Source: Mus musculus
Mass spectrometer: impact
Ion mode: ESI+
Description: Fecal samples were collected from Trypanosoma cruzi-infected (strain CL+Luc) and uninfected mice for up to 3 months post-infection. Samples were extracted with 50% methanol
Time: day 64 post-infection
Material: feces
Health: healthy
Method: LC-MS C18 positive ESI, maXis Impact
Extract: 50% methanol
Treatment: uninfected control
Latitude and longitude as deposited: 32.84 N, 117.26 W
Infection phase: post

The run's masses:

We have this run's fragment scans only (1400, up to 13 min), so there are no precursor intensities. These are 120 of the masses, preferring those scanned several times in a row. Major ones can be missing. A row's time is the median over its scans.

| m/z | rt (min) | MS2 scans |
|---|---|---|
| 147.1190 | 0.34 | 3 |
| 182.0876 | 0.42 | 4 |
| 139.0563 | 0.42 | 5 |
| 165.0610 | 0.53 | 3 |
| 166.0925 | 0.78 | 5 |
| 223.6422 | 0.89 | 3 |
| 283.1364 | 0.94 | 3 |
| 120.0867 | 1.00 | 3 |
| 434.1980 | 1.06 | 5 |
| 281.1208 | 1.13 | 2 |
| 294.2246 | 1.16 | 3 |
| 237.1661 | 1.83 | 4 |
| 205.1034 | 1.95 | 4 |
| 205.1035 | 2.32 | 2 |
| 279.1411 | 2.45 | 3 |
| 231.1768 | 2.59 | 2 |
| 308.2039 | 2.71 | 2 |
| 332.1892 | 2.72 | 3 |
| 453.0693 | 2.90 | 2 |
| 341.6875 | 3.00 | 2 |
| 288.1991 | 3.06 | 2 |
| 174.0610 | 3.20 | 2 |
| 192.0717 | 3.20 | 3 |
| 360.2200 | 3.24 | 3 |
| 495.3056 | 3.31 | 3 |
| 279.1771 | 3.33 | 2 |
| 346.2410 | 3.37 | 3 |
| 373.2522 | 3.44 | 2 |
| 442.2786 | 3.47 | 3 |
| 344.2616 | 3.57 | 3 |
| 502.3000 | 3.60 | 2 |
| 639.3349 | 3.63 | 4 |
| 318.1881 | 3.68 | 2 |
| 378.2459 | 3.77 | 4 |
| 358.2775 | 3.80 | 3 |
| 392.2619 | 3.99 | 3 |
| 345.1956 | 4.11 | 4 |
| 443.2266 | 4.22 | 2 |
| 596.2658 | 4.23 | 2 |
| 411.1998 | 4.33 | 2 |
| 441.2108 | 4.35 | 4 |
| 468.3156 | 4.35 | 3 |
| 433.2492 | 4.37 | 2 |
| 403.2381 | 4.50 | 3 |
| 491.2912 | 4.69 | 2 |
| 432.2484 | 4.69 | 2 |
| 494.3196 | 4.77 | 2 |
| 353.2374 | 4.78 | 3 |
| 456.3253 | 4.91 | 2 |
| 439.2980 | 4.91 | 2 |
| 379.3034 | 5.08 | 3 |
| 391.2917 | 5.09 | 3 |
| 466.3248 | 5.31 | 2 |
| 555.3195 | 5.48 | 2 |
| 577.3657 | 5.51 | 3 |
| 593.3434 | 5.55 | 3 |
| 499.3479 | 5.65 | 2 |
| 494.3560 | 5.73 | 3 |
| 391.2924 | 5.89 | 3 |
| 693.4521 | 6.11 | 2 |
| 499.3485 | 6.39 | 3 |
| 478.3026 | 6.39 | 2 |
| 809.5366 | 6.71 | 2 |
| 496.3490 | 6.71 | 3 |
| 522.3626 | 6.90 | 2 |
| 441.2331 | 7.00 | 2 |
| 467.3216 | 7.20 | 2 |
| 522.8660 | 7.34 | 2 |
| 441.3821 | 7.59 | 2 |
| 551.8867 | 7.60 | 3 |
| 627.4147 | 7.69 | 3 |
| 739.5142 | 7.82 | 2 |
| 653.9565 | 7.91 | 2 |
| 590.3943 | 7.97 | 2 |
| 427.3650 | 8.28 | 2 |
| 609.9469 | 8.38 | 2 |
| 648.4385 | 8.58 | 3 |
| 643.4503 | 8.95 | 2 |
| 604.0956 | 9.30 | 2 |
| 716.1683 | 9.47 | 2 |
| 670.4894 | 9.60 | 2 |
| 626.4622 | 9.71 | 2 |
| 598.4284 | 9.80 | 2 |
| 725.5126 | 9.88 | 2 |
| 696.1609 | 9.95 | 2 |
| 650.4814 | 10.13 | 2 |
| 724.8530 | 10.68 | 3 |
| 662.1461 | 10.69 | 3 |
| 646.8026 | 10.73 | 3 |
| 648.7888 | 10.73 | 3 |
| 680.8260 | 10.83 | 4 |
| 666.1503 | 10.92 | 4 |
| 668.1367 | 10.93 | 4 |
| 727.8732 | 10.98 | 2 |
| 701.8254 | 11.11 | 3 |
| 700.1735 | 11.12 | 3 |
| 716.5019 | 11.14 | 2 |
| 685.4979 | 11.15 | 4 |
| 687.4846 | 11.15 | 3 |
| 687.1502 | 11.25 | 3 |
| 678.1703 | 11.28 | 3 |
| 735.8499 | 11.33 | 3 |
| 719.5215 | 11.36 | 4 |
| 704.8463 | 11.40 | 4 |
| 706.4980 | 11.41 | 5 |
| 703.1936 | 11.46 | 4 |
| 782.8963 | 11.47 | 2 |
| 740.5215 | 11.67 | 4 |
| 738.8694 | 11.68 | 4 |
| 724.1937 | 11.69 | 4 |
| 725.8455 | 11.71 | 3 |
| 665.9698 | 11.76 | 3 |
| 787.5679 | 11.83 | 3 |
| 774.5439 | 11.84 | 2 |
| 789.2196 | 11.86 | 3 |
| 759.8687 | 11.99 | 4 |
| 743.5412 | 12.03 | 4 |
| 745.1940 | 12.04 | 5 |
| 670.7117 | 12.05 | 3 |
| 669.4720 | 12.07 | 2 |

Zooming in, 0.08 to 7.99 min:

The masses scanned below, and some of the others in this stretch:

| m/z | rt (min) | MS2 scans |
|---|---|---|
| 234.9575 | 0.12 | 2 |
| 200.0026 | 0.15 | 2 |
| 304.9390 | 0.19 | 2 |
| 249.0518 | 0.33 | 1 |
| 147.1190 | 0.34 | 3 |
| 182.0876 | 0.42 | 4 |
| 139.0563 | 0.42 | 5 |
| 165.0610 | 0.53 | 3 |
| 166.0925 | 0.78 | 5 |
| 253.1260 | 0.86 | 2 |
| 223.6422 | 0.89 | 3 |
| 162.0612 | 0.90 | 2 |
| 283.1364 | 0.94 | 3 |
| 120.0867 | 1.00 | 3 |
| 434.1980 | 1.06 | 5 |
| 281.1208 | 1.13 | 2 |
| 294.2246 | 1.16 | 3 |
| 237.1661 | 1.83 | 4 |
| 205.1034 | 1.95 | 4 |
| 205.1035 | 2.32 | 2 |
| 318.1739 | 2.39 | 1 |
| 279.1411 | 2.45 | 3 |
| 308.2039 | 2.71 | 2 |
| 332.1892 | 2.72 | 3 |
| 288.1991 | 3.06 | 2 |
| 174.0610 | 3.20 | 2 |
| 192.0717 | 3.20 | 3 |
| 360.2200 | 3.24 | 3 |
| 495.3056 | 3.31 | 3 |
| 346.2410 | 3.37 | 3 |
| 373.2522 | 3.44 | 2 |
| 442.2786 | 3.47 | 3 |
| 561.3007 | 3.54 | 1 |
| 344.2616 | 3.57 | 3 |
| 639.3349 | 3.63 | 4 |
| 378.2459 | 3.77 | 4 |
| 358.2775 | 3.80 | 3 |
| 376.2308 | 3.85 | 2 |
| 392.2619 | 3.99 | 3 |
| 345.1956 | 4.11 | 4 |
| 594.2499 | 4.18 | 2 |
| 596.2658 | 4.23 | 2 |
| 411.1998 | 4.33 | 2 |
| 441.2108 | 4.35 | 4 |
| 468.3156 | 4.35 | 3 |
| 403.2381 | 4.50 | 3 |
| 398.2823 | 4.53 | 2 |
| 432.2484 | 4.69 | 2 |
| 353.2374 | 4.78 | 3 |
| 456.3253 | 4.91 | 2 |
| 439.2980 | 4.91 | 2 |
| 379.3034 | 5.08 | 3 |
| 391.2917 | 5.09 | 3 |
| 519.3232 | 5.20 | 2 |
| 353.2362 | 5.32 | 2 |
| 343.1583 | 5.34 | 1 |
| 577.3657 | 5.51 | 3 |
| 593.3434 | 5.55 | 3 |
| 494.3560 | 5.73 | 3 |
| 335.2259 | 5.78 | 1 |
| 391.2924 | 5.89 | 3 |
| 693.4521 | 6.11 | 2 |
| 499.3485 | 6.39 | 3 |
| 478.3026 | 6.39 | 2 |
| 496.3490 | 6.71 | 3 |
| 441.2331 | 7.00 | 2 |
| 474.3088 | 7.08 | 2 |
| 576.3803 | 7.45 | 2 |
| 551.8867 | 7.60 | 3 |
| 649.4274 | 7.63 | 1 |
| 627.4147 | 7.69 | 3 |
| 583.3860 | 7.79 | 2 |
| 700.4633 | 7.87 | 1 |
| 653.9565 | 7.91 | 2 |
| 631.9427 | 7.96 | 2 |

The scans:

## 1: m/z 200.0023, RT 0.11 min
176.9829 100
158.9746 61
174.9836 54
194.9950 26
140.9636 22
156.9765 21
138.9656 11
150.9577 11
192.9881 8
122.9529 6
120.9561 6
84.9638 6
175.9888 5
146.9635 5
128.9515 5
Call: Reads as inorganic or metal-containing ion.

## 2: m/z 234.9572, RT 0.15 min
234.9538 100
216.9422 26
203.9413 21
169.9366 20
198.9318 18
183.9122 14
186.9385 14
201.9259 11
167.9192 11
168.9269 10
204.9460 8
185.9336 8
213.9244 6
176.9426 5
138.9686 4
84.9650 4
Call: Reads as inorganic or metal-containing ion.

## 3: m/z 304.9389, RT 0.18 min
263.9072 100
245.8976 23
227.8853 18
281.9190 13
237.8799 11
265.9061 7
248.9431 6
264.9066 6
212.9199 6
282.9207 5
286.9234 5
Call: Reads as inorganic or metal-containing ion.

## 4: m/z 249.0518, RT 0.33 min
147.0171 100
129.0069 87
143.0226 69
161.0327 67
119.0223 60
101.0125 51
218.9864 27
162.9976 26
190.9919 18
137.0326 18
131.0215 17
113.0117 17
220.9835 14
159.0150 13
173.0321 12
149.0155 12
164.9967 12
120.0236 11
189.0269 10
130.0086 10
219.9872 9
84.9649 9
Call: Reads as calcium adduct ion (CaC11H14N2Cl+).

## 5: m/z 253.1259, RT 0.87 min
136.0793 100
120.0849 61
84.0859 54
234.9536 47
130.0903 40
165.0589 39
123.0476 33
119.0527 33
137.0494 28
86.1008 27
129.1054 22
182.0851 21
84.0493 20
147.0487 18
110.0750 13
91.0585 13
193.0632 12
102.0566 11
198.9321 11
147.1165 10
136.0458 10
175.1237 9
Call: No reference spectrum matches. No formula scored well.

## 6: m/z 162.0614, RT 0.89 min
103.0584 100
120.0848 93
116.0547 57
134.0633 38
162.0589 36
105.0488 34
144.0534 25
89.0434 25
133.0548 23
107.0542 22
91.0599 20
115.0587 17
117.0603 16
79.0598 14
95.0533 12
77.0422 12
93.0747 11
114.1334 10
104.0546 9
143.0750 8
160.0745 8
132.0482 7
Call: C6H12NO2S+; most likely C6H11NO2S as [M+H]+. No structure assigned.

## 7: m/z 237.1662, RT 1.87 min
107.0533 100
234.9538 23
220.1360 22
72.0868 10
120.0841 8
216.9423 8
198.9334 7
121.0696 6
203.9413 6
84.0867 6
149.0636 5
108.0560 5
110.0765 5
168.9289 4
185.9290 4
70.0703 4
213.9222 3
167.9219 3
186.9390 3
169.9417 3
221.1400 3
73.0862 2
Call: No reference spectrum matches. Candidate ion formulas, none certain: C10H25N2O2S+, score 0.14.

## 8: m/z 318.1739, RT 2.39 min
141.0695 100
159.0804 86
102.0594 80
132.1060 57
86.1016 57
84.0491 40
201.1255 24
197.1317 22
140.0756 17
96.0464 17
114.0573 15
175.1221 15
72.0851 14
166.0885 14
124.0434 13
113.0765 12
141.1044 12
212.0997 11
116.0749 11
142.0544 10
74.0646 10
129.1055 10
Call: Reads as calcium adduct ion (CaC17H28NO2+).

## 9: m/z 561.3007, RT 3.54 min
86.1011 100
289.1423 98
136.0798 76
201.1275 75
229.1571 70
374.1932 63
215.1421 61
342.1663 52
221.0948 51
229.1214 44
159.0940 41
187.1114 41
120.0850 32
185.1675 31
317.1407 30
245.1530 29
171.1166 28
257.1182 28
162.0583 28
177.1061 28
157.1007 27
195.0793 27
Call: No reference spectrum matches. No formula scored well.

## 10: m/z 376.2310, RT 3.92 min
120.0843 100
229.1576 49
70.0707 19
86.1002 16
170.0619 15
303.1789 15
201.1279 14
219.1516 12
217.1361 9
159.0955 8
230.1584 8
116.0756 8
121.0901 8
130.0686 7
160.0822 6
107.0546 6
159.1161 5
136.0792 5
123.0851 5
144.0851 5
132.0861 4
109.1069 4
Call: Ion formula probably C22H34NO2S+.
Peak assignments:
107.0546: C4H11OS+
120.0843: C5H14NS+
130.0686: C6H12NS+
132.0861: C6H14NS+
136.0792: C5H14NOS+
144.0851: C7H14NS+
170.0619: C11H8NO+
201.1279: C14H17O+
303.1789: C19H27OS+ (C3H7NO lost)

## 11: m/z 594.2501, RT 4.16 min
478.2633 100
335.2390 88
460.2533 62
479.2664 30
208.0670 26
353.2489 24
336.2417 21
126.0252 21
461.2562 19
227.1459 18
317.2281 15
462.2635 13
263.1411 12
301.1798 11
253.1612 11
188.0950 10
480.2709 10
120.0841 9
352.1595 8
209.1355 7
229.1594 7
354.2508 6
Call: C26H44NO10S2+; most likely C26H43NO10S2 as [M+H]+. No structure assigned. Class: Steroids and steroid derivatives.
Peak assignments:
120.0841: C5H14NS+
208.0670: C7H14NO4S+
229.1594: C16H21O+
301.1798: C19H25O3+
317.2281: C24H29+
335.2390: C24H31O+
353.2489: C24H33O2+
460.2533: C22H38NO9+

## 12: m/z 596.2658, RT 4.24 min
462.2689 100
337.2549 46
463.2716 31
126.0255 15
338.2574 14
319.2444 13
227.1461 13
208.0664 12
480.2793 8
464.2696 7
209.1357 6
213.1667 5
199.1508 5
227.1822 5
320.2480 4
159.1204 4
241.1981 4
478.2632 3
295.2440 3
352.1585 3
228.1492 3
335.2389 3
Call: [M+H]+ of C26H45NO10S2; a weak lead is 3-Sulfocholyltaurine, CC(CCC(=O)NCCS(=O)(=O)O)C1CCC2C3C(O)CC4CC(OS(=O)(=O)O)CCC4(C)C3CC(O)C12C or something close to it. Class: Steroids and steroid derivatives.
Peak assignments:
208.0664: C7H14NO4S+
Candidates for C26H45NO10S2 [M+H]+, with the chance of each:
3-Sulfocholyltaurine, CC(CCC(=O)NCCS(=O)(=O)O)C1CCC2C3C(O)CC4CC(OS(=O)(=O)O)CCC4(C)C3CC(O)C12C, p=0.40
CC(CCC(=O)NCCS(=O)(=O)O)C1CCC2C3C(OS(=O)(=O)O)CC4CC(O)CCC4(C)C3CC(O)C12C, p=0.13
CC(CCC(=O)NCCS(=O)(=O)O)C1CCC2C3C(OS(=O)(=O)O)C(O)C4CC(O)CCC4(C)C3CCC12C, p=0.06
not listed, p=0.41

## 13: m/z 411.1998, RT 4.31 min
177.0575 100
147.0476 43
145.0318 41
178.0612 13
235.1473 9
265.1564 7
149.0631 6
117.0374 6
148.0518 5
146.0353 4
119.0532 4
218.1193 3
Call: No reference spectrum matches. Candidate ion formulas, none certain: C17H35N2O5S2+, score 0.15.

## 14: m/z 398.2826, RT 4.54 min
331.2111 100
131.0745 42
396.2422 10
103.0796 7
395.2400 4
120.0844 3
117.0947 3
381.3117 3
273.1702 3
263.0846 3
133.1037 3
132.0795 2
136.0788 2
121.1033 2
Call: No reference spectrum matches. Candidate ion formulas, none certain: C21H40N3O2S+, score 0.11.

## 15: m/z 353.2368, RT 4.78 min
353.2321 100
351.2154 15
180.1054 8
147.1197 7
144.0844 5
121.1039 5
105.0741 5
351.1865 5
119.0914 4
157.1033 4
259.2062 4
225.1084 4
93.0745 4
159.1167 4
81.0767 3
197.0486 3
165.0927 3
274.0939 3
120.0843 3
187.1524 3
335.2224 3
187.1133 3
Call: Composition C20H33O5+; not identified further. A better scan would help confirm this.

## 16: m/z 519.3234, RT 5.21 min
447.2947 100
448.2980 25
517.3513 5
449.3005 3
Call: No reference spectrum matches. Candidate ion formulas, none certain: C32H43N2O4+, score 0.09.

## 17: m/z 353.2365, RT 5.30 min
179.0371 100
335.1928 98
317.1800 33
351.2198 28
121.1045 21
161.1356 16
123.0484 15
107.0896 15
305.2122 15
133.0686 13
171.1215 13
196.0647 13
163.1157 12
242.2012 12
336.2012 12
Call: Ion formula probably C20H33O5+. A better scan would help confirm this.

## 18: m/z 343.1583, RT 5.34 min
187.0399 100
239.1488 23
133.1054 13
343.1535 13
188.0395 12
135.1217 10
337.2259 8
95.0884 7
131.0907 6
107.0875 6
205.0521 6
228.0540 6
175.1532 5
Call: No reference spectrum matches. Candidate ion formulas, none certain: C17H27O5S+, score 0.11.

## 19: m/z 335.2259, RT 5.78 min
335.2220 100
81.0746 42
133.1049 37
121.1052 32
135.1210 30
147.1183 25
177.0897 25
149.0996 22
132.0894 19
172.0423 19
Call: Ion formula probably C20H31O4+. A better scan would help confirm this.

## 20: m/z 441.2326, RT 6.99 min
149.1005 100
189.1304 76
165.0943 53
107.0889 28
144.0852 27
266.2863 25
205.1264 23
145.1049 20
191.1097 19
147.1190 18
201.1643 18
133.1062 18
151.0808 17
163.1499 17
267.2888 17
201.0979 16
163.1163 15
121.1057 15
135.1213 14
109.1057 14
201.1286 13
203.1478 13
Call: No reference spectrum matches. Candidate ion formulas, none certain: C23H37O6S+, score 0.16.

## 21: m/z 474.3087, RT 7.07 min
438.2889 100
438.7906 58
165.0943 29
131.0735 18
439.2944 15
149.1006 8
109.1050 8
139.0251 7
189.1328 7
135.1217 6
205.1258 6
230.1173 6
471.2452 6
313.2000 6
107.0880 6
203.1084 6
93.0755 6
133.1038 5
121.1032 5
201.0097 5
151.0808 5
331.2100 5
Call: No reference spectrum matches. No formula scored well. Precursor loses 2 H2O to 438.2889.

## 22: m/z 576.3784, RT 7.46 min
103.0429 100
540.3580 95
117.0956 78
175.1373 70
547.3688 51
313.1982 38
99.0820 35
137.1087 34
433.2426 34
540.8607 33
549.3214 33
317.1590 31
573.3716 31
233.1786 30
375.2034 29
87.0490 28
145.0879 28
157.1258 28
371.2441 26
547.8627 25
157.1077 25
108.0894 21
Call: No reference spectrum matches. No formula scored well. Precursor loses 2 H2O to 540.3580.

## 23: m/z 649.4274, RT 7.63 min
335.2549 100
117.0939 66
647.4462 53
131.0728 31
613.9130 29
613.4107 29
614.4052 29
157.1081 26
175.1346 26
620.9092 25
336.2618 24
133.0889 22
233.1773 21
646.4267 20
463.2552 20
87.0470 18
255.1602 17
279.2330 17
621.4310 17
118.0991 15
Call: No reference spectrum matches. No formula scored well. Precursor loses CO to 621.4310, 2 H2O to 613.4107.

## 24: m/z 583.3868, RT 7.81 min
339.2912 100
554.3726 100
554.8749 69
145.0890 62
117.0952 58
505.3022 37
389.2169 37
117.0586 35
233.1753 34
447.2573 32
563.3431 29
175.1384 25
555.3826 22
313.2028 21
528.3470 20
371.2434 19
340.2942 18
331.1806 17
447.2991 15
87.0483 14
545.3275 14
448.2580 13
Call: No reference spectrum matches. No formula scored well.

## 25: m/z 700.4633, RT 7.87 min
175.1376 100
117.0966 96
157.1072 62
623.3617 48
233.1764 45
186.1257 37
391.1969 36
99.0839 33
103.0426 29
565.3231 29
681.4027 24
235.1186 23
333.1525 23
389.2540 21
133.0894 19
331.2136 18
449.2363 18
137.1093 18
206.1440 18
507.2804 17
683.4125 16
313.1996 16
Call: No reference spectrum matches. No formula scored well.

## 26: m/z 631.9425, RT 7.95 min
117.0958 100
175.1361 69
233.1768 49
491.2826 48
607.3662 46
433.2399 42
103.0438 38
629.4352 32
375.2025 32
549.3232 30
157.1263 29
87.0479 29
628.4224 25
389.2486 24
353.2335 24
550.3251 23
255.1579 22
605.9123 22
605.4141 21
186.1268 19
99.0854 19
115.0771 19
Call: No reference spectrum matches. No formula scored well.

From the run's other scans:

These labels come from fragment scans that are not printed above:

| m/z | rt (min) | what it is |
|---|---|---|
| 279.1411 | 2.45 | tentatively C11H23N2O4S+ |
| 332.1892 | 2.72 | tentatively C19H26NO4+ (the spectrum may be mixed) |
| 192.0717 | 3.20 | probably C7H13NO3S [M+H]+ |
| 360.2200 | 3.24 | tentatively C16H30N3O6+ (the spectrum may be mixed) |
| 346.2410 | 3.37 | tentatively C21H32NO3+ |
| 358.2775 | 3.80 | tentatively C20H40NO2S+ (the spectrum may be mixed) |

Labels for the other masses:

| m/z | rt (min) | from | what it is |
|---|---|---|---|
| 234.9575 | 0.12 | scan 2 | probably an inorganic or metal-containing ion |
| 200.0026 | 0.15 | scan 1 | probably an inorganic or metal-containing ion |
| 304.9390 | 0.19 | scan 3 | probably an inorganic or metal-containing ion |
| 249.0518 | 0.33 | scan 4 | probably a calcium adduct ion |
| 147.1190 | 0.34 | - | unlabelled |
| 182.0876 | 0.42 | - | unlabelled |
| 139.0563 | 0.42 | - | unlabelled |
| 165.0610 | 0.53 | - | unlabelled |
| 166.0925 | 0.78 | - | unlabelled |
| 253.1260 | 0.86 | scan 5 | unlabelled |
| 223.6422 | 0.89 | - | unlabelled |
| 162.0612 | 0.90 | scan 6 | probably C6H11NO2S [M+H]+ |
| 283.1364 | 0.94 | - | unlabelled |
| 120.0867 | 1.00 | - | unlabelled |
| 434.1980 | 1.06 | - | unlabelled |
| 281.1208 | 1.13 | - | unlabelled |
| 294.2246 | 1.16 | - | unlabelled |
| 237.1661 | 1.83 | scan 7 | unlabelled |
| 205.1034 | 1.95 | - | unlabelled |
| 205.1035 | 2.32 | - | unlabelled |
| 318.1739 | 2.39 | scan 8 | probably a calcium adduct ion |
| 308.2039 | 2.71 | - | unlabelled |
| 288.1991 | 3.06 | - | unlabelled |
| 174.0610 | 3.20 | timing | probably [M+H-H2O]+ of the molecule that gives 192.0717 (C7H13NO3S) |
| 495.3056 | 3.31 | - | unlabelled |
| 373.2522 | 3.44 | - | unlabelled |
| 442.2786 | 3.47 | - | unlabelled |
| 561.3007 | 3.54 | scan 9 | unlabelled |
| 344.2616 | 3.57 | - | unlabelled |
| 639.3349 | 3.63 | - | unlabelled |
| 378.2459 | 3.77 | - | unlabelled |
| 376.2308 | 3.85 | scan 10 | tentatively C22H34NO2S+ |
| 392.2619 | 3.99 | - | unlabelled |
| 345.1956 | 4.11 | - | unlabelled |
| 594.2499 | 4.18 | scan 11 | probably C26H43NO10S2 [M+H]+ |
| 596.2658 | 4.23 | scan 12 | tentatively 3-Sulfocholyltaurine or an isomer, C26H45NO10S2 [M+H]+ |
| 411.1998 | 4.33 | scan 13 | unlabelled |
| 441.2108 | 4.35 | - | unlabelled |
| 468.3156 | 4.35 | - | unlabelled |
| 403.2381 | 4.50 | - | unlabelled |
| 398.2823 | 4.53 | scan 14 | unlabelled |
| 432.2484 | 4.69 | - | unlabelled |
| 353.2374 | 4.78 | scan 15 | probably C20H33O5+ |
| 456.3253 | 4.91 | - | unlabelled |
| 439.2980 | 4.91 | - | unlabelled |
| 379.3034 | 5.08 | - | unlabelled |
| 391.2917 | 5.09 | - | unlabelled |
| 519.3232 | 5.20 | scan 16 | unlabelled |
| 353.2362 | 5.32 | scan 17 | tentatively C20H33O5+ |
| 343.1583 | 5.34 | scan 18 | unlabelled |
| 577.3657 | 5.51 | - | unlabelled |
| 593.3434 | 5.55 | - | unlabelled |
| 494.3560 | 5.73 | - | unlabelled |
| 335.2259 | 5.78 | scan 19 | tentatively C20H31O4+ |
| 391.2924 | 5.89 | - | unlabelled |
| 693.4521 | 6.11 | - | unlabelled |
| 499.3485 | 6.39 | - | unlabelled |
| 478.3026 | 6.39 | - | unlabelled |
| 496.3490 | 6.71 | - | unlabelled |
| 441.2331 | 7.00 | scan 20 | unlabelled |
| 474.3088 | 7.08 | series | likely an ethoxylated polymer, one of a series with steps of C2H4O |
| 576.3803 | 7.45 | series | likely an ethoxylated polymer, one of a series with steps of C2H4O |
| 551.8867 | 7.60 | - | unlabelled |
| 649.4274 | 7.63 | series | likely an ethoxylated polymer, one of a series with steps of C2H4O |
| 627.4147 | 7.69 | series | likely an ethoxylated polymer, one of a series with steps of C2H4O |
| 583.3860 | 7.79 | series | likely an ethoxylated polymer, one of a series with steps of C2H4O |
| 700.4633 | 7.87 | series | likely an ethoxylated polymer, one of a series with steps of C2H4O |
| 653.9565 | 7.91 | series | likely an ethoxylated polymer, one of a series with steps of C2H4O |
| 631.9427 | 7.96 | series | likely an ethoxylated polymer, one of a series with steps of C2H4O |

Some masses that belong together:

- At 3.20 min, 2 masses probably come from one molecule, C7H13NO3S: 192.0717 [M+H]+ and 174.0610 [M+H-H2O]+.